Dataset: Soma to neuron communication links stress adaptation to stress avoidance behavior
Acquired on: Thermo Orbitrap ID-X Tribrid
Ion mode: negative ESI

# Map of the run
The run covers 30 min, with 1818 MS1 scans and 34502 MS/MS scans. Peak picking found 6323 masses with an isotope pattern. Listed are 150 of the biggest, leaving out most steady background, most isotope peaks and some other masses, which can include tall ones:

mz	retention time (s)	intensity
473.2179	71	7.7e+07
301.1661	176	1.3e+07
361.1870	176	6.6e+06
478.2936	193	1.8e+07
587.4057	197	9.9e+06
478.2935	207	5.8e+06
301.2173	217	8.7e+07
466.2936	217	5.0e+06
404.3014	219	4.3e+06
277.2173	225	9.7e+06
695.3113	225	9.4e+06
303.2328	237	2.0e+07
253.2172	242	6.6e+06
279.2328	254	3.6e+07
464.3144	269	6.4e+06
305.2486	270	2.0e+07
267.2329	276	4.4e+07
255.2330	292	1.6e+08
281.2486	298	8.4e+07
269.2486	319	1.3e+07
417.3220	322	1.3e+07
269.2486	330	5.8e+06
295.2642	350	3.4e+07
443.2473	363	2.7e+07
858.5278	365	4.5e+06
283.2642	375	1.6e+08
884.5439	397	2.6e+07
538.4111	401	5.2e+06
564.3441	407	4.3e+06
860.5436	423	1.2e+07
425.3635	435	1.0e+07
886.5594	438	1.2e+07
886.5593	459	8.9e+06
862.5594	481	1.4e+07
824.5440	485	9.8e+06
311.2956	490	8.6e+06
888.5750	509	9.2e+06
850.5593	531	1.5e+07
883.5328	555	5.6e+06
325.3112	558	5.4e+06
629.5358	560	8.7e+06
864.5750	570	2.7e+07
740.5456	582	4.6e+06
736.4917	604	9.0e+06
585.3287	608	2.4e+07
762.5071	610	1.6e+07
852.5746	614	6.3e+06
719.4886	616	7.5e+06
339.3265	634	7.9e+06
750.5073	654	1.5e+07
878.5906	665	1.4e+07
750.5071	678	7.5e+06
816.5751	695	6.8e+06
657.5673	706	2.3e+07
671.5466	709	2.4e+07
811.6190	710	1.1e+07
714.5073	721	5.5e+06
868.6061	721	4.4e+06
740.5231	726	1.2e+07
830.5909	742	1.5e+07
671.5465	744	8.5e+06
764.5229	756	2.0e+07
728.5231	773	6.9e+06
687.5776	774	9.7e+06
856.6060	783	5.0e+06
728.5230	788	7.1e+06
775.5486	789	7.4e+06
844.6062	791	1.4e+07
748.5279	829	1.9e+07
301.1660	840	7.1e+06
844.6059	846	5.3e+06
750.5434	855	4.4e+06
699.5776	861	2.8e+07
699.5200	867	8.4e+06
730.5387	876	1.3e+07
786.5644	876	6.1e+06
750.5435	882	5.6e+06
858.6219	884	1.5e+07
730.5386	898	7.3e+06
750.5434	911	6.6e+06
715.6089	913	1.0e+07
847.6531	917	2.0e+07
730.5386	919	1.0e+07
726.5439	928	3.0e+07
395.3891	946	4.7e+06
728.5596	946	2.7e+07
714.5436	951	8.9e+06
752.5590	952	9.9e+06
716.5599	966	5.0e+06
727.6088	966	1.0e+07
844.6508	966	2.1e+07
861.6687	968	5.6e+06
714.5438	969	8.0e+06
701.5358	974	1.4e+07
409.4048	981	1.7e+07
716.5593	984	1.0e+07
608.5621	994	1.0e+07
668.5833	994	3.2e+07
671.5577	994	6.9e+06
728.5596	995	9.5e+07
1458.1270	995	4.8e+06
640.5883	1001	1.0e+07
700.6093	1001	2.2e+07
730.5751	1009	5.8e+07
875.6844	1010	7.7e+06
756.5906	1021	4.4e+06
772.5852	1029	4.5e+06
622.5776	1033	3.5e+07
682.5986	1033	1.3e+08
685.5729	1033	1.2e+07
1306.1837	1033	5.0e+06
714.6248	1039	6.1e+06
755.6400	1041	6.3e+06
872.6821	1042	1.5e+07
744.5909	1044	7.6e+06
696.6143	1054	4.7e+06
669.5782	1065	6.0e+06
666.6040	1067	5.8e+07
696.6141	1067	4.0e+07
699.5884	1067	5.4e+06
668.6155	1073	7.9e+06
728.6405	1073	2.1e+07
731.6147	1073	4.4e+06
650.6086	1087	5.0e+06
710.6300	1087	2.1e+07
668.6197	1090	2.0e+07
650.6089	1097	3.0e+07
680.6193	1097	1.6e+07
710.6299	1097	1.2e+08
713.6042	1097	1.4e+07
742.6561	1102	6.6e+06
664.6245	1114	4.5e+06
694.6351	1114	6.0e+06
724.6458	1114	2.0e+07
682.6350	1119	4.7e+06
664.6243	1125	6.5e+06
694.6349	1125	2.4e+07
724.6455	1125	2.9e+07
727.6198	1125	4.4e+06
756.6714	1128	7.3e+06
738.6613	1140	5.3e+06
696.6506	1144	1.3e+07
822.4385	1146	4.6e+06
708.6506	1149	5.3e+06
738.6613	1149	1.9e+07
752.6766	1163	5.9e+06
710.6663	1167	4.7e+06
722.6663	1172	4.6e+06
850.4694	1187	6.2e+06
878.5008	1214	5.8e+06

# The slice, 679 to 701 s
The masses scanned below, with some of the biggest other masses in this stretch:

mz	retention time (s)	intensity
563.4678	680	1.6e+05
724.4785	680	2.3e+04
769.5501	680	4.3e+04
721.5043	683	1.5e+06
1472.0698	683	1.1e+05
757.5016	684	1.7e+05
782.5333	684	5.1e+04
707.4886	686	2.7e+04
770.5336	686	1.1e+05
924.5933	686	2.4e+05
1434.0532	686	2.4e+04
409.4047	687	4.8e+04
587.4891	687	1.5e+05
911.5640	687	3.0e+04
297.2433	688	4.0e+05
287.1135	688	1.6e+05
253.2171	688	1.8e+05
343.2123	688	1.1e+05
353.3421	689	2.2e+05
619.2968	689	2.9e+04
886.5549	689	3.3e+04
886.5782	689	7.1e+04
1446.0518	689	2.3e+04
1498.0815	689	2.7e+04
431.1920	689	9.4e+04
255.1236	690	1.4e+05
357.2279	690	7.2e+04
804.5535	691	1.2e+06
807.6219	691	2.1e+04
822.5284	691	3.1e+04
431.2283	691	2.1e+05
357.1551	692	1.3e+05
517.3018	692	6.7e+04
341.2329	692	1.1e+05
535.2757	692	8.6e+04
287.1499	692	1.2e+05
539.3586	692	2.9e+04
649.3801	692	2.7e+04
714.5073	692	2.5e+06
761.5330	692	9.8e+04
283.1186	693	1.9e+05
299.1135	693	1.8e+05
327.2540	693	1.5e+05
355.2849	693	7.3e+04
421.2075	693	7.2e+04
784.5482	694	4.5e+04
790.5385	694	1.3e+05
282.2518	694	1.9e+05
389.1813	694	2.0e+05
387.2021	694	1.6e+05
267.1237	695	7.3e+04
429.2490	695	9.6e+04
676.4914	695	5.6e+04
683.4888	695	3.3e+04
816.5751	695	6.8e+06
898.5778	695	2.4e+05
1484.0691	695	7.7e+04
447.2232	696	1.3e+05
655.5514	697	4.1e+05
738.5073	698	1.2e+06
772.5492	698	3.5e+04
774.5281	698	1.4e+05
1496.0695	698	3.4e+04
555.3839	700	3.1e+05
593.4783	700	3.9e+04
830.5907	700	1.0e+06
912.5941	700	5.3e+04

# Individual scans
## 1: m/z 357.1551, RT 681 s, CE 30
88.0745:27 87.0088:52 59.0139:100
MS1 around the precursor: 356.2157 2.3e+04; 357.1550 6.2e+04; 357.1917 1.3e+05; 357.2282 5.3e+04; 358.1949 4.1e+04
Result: The ion is C17H25O8-.
Peak assignments:
- 59.0139 C2H3O2-
- 87.0088 C3H3O3-

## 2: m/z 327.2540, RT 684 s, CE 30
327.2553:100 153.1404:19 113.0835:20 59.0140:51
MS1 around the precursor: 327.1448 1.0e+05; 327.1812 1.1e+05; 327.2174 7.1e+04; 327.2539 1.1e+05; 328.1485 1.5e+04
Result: The ion is C19H35O4-.
Peak assignments:
- 59.0140 C2H3O2-
- 327.2553 C19H35O4- (precursor)

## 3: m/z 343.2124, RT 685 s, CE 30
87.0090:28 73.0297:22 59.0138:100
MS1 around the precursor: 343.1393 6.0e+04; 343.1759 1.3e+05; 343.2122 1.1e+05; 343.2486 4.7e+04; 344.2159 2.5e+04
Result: The ion is C18H31O6-.
Peak assignments:
- 59.0138 C2H3O2-
- 73.0297 C3H5O2-
- 87.0090 C3H3O3-

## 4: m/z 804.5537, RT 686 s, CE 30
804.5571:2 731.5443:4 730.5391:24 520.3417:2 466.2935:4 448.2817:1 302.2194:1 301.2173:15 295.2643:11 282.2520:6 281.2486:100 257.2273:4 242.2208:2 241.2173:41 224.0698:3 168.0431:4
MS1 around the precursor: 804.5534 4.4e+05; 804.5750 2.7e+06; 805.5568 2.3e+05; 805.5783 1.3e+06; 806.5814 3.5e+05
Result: Likely formula C46H80NO8P ([M-H]-, ion C46H79NO8P-). Class: Glycerophospholipids.
Peak assignments:
- 168.0431 C4H11NO4P-
- 241.2173 C15H29O2-
- 281.2486 C18H33O2-
- 295.2643 C19H35O2-
- 301.2173 C20H29O2-
- 466.2935 C22H45NO7P-
- 804.5571 C46H79NO8P- (precursor)

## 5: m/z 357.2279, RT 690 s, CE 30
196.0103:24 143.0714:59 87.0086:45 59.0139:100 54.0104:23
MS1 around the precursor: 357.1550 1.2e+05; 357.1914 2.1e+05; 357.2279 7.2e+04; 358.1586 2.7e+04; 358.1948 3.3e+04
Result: Tentative composition C19H33O6-. The spectrum may be mixed.
Peak assignments:
- 59.0139 C2H3O2-
- 87.0086 C3H3O3-
- 143.0714 C7H11O3-

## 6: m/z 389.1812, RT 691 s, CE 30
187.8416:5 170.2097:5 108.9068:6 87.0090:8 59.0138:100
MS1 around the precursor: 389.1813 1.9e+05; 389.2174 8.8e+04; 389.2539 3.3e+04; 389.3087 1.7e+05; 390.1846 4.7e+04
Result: The ion is C18H29O9-.
Peak assignments:
- 59.0138 C2H3O2-
- 87.0090 C3H3O3-

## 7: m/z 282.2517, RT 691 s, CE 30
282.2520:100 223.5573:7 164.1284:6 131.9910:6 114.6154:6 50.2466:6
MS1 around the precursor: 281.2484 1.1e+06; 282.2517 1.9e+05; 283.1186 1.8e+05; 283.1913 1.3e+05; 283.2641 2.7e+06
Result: Tentative composition C18H33O2-. The selected precursor is its M+1 isotope peak.

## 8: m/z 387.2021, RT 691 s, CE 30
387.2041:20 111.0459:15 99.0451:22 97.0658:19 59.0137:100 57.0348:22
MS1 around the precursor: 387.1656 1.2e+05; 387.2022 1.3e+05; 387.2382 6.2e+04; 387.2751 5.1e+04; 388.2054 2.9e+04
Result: The ion is C19H31O8-.
Peak assignments:
- 57.0348 C3H5O-
- 59.0137 C2H3O2-
- 97.0658 C6H9O-
- 99.0451 C5H7O2-
- 111.0459 C6H7O2-
- 387.2041 C19H31O8- (precursor)

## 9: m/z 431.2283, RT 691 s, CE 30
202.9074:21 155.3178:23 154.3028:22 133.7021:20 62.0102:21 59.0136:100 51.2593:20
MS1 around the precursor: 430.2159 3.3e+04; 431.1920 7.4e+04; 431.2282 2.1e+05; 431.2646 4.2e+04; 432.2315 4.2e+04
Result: The ion is C21H35O9-. This scan alone may not settle the call. Much of the strong signal is not assigned to this ion.

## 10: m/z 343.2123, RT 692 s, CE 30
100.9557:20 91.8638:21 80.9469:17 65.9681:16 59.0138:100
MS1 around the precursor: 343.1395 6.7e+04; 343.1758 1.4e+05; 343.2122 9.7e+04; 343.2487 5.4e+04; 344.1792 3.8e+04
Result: The ion is C18H31O6-.
Peak assignments:
- 59.0138 C2H3O2-

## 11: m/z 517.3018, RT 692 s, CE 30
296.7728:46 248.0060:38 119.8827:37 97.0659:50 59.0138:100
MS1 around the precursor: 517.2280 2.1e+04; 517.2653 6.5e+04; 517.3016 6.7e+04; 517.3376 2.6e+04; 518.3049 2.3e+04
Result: Tentative composition C26H45O10-. This scan alone may not settle the call. The spectrum may be mixed.
Peak assignments:
- 59.0138 C2H3O2-
- 97.0659 C6H9O-

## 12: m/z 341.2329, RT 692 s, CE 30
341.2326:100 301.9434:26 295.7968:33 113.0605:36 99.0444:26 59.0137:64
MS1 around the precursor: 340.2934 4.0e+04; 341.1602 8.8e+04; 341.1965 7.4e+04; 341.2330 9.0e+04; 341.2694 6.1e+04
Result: The ion is C19H33O5-.
Peak assignments:
- 59.0137 C2H3O2-
- 99.0444 C5H7O2-
- 113.0605 C6H9O2-
- 341.2326 C19H33O5- (precursor)

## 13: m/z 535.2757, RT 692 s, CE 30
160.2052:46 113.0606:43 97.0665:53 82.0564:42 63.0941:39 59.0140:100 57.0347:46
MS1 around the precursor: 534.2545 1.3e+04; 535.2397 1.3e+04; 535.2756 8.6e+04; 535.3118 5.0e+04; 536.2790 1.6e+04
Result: Tentative composition C25H43O12-. This ion alone may not settle the call.
Peak assignments:
- 57.0347 C3H5O-
- 59.0140 C2H3O2-
- 97.0665 C6H9O-
- 113.0606 C6H9O2-

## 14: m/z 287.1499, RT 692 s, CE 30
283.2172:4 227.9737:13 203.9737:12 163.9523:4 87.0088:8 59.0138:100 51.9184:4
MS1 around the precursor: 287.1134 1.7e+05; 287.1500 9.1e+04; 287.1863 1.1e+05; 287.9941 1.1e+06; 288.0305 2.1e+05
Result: Tentative composition C14H23O6-. The spectrum may be mixed.
Peak assignments:
- 59.0138 C2H3O2-
- 87.0088 C3H3O3-

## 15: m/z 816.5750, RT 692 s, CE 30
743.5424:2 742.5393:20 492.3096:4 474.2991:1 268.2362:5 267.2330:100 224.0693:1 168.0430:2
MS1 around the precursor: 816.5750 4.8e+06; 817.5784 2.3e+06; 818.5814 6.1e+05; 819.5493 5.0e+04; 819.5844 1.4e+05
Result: phosphatidylcholine; PC 17:1_17:1; C42H80NO8P; [M+CH3COO]-.
Peak assignments:
- 267.2330 C17H31O2-
- 492.3096 C24H47NO7P-
- 742.5393 C41H77NO8P- (C3H6O2 lost)

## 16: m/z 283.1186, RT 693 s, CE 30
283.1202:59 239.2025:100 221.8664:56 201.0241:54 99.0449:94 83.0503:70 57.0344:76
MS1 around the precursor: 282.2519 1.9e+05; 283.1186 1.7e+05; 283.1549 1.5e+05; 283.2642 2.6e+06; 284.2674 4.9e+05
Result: Tentative composition C14H19O6-. This scan alone may not settle the call. The spectrum may be mixed.
Peak assignments:
- 57.0344 C3H5O-
- 83.0503 C5H7O-
- 99.0449 C5H7O2-
- 283.1202 C14H19O6- (precursor)

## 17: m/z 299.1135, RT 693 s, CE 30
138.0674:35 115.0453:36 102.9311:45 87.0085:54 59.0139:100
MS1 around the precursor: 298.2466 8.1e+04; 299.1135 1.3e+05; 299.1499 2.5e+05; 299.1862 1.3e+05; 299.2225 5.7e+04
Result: Tentative composition C14H19O7-. The spectrum may be mixed.
Peak assignments:
- 59.0139 C2H3O2-
- 87.0085 C3H3O3-

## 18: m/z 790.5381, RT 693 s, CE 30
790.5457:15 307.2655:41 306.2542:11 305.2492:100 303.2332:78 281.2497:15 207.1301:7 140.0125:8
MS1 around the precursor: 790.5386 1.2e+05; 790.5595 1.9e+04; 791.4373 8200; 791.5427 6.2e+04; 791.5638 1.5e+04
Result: Fragments are those of a phosphatidylethanolamine. Mass fits PE 40:6, C45H78NO8P, as [M-H]-. Only the total of carbons and double bonds is known.
Peak assignments:
- 140.0125 C2H7NO4P-
- 303.2332 C20H31O2-
- 305.2492 C20H33O2-
- 790.5457 C45H77NO8P- (precursor)

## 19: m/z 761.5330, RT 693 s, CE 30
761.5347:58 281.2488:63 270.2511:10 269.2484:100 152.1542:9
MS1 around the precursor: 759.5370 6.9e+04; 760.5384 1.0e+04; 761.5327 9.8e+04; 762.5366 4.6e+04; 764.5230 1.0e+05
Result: Likely formula C41H79O10P ([M-H]-, ion C41H78O10P-). Class: Glycerophospholipids.
Peak assignments:
- 269.2484 C17H33O2-
- 281.2488 C18H33O2-
- 761.5347 C41H78O10P- (precursor)

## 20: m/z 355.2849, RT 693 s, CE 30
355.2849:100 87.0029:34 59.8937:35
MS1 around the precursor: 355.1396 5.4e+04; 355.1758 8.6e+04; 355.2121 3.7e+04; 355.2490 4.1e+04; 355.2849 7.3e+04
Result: The ion is C21H39O4-. This scan alone may not settle the call. The spectrum may be mixed.

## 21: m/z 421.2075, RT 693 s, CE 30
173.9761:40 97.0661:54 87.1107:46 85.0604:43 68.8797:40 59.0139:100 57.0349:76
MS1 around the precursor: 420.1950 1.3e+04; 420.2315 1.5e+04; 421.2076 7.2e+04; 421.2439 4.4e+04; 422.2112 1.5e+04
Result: Tentative composition C19H33O10-.
Peak assignments:
- 57.0349 C3H5O-
- 59.0139 C2H3O2-
- 97.0661 C6H9O-

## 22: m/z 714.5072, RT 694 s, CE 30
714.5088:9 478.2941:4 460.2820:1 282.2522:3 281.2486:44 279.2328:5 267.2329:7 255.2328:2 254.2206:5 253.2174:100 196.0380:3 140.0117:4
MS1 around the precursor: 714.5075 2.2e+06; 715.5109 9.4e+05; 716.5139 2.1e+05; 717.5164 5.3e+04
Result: The fragments point to phosphatidylethanolamine: PE 16:1_18:1, C39H74NO8P, [M-H]-.
Peak assignments:
- 140.0117 C2H7NO4P-
- 253.2174 C16H29O2-
- 267.2329 C17H31O2-
- 279.2328 C18H31O2-
- 281.2486 C18H33O2-
- 714.5088 C39H73NO8P- (precursor)

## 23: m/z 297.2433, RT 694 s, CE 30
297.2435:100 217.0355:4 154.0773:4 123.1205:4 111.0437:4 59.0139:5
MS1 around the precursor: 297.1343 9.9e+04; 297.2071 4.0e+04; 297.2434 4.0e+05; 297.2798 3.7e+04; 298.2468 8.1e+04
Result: The ion is C18H33O3-.

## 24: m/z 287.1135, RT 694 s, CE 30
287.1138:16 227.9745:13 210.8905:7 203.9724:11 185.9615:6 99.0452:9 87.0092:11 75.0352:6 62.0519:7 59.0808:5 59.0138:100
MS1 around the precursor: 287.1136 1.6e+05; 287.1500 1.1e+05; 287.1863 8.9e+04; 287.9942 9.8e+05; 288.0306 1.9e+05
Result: Tentative composition C13H19O7-. The spectrum may be mixed.
Peak assignments:
- 59.0138 C2H3O2-
- 87.0092 C3H3O3-
- 99.0452 C5H7O2-
- 287.1138 C13H19O7- (precursor)

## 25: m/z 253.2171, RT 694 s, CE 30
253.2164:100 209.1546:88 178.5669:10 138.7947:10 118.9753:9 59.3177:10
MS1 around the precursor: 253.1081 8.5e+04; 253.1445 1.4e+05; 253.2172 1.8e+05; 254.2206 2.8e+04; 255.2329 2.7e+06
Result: Likely formula C16H30O2 ([M-H]-, ion C16H29O2-). This scan alone may not settle the call. The spectrum may be mixed.
Peak assignments:
- 209.1546 C13H21O2- (C3H8 lost)
- 253.2164 C16H29O2- (precursor)

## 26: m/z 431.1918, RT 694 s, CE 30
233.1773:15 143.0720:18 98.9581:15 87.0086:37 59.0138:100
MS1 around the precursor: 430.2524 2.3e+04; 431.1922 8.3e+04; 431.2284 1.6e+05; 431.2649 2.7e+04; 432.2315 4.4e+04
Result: Tentative composition C20H31O10-. The spectrum may be mixed.
Peak assignments:
- 59.0138 C2H3O2-
- 87.0086 C3H3O3-
- 143.0720 C7H11O3-

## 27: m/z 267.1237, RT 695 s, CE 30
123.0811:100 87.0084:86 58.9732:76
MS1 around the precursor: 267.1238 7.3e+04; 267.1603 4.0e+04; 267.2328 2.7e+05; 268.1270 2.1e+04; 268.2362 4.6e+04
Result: Tentative composition C14H19O5-. The spectrum may be mixed.
Peak assignments:
- 87.0084 C3H3O3-
- 123.0811 C8H11O-

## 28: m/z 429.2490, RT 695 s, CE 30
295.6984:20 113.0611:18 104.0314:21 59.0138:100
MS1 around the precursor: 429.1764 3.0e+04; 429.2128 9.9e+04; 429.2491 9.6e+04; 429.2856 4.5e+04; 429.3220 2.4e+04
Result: The ion is C22H37O8-.
Peak assignments:
- 59.0138 C2H3O2-
- 113.0611 C6H9O2-

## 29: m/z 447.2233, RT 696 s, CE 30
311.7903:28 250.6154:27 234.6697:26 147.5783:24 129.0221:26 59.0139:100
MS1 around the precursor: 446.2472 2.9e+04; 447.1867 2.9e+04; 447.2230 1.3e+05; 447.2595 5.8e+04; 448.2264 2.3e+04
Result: The ion is C21H35O10-. This scan alone may not settle the call. Much of the strong signal is not assigned to this ion.

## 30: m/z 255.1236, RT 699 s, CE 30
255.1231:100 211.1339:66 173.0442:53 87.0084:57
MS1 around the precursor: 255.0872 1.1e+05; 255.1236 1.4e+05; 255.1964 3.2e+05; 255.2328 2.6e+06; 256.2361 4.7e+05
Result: The ion is C13H19O5-.
Peak assignments:
- 87.0084 C3H3O3-
- 211.1339 C12H19O3- (CO2 lost)
- 255.1231 C13H19O5- (precursor)

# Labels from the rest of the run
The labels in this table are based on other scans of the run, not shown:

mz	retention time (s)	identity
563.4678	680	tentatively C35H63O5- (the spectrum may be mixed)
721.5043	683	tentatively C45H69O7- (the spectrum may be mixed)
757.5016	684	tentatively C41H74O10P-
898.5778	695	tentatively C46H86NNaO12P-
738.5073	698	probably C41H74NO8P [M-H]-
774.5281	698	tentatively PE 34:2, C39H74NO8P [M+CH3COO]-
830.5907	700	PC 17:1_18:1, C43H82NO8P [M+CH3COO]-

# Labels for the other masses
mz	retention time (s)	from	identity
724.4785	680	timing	probably [M+NO3]- of the molecule that gives 721.5043 (tentatively C43H66O5)
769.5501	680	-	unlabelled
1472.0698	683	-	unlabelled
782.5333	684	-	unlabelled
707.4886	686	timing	probably [M+HCOO]- of the molecule that gives 721.5043 (tentatively C43H66O5)
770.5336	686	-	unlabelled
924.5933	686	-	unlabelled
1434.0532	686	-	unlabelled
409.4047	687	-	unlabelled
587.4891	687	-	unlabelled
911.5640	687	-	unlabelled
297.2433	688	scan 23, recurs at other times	probably C18H33O3- (perhaps background, or a peak's tail)
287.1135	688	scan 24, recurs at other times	tentatively C13H19O7- (the spectrum may be mixed) (perhaps background, or a peak's tail)
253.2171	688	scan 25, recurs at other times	probably C16H30O2 [M-H]- (the spectrum may be mixed) (perhaps background, or a peak's tail)
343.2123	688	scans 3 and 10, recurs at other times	C18H31O6- (perhaps background, or a peak's tail)
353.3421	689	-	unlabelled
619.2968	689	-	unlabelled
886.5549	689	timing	probably [M-H+CH3COONa]- of the molecule that gives 804.5535 (C46H80NO8P)
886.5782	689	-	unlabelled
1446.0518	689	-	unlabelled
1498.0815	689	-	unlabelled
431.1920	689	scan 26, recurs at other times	tentatively C20H31O10- (the spectrum may be mixed) (perhaps background, or a peak's tail)
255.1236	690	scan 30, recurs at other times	C13H19O5- (perhaps background, or a peak's tail)
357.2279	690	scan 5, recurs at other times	tentatively C19H33O6- (the spectrum may be mixed) (perhaps background, or a peak's tail)
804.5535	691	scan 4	probably C46H80NO8P [M-H]-
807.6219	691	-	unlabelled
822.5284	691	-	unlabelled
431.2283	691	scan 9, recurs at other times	probably C21H35O9- (the spectrum may be mixed) (perhaps background, or a peak's tail)
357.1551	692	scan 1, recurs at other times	C17H25O8- (perhaps background, or a peak's tail)
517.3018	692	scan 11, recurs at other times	tentatively C26H45O10- (the spectrum may be mixed) (perhaps background, or a peak's tail)
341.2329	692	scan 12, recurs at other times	C19H33O5- (perhaps background, or a peak's tail)
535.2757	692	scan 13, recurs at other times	tentatively C25H43O12- (perhaps background, or a peak's tail)
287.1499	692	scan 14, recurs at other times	tentatively C14H23O6- (the spectrum may be mixed) (perhaps background, or a peak's tail)
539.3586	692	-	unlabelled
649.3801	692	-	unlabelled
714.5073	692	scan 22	PE 16:1_18:1, C39H74NO8P [M-H]-
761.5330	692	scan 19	probably C41H79O10P [M-H]-
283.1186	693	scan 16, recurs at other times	tentatively C14H19O6- (the spectrum may be mixed) (perhaps background, or a peak's tail)
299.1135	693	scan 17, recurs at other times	tentatively C14H19O7- (the spectrum may be mixed) (perhaps background, or a peak's tail)
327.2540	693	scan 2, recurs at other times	C19H35O4- (perhaps background, or a peak's tail)
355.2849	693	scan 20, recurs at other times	probably C21H39O4- (the spectrum may be mixed) (perhaps background, or a peak's tail)
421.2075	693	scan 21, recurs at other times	tentatively C19H33O10- (perhaps background, or a peak's tail)
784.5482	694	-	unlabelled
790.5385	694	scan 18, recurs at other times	PE 40:6, C45H78NO8P [M-H]- (perhaps background, or a peak's tail)
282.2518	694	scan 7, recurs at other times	perhaps an isotope peak of C18H33O2- (perhaps background, or a peak's tail)
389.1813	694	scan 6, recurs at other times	C18H29O9- (perhaps background, or a peak's tail)
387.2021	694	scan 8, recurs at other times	C19H31O8- (perhaps background, or a peak's tail)
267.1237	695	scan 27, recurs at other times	tentatively C14H19O5- (the spectrum may be mixed) (perhaps background, or a peak's tail)
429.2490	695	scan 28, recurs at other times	C22H37O8- (perhaps background, or a peak's tail)
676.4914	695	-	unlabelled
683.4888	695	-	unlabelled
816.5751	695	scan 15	PC 17:1_17:1, C42H80NO8P [M+CH3COO]-
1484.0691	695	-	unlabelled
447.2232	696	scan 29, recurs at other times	probably C21H35O10- (the spectrum may be mixed) (perhaps background, or a peak's tail)
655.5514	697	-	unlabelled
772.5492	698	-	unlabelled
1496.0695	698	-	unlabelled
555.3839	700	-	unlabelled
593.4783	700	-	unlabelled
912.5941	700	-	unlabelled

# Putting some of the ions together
- At 683 s, 3 masses probably come from one molecule, C43H66O5: 721.5043 [M+CH3COO]-, 707.4886 [M+HCOO]- and 724.4785 [M+NO3]-.
- At 691 s, 2 masses probably come from one molecule, C46H80NO8P: 804.5535 [M-H]- and 886.5549 [M-H+CH3COONa]-.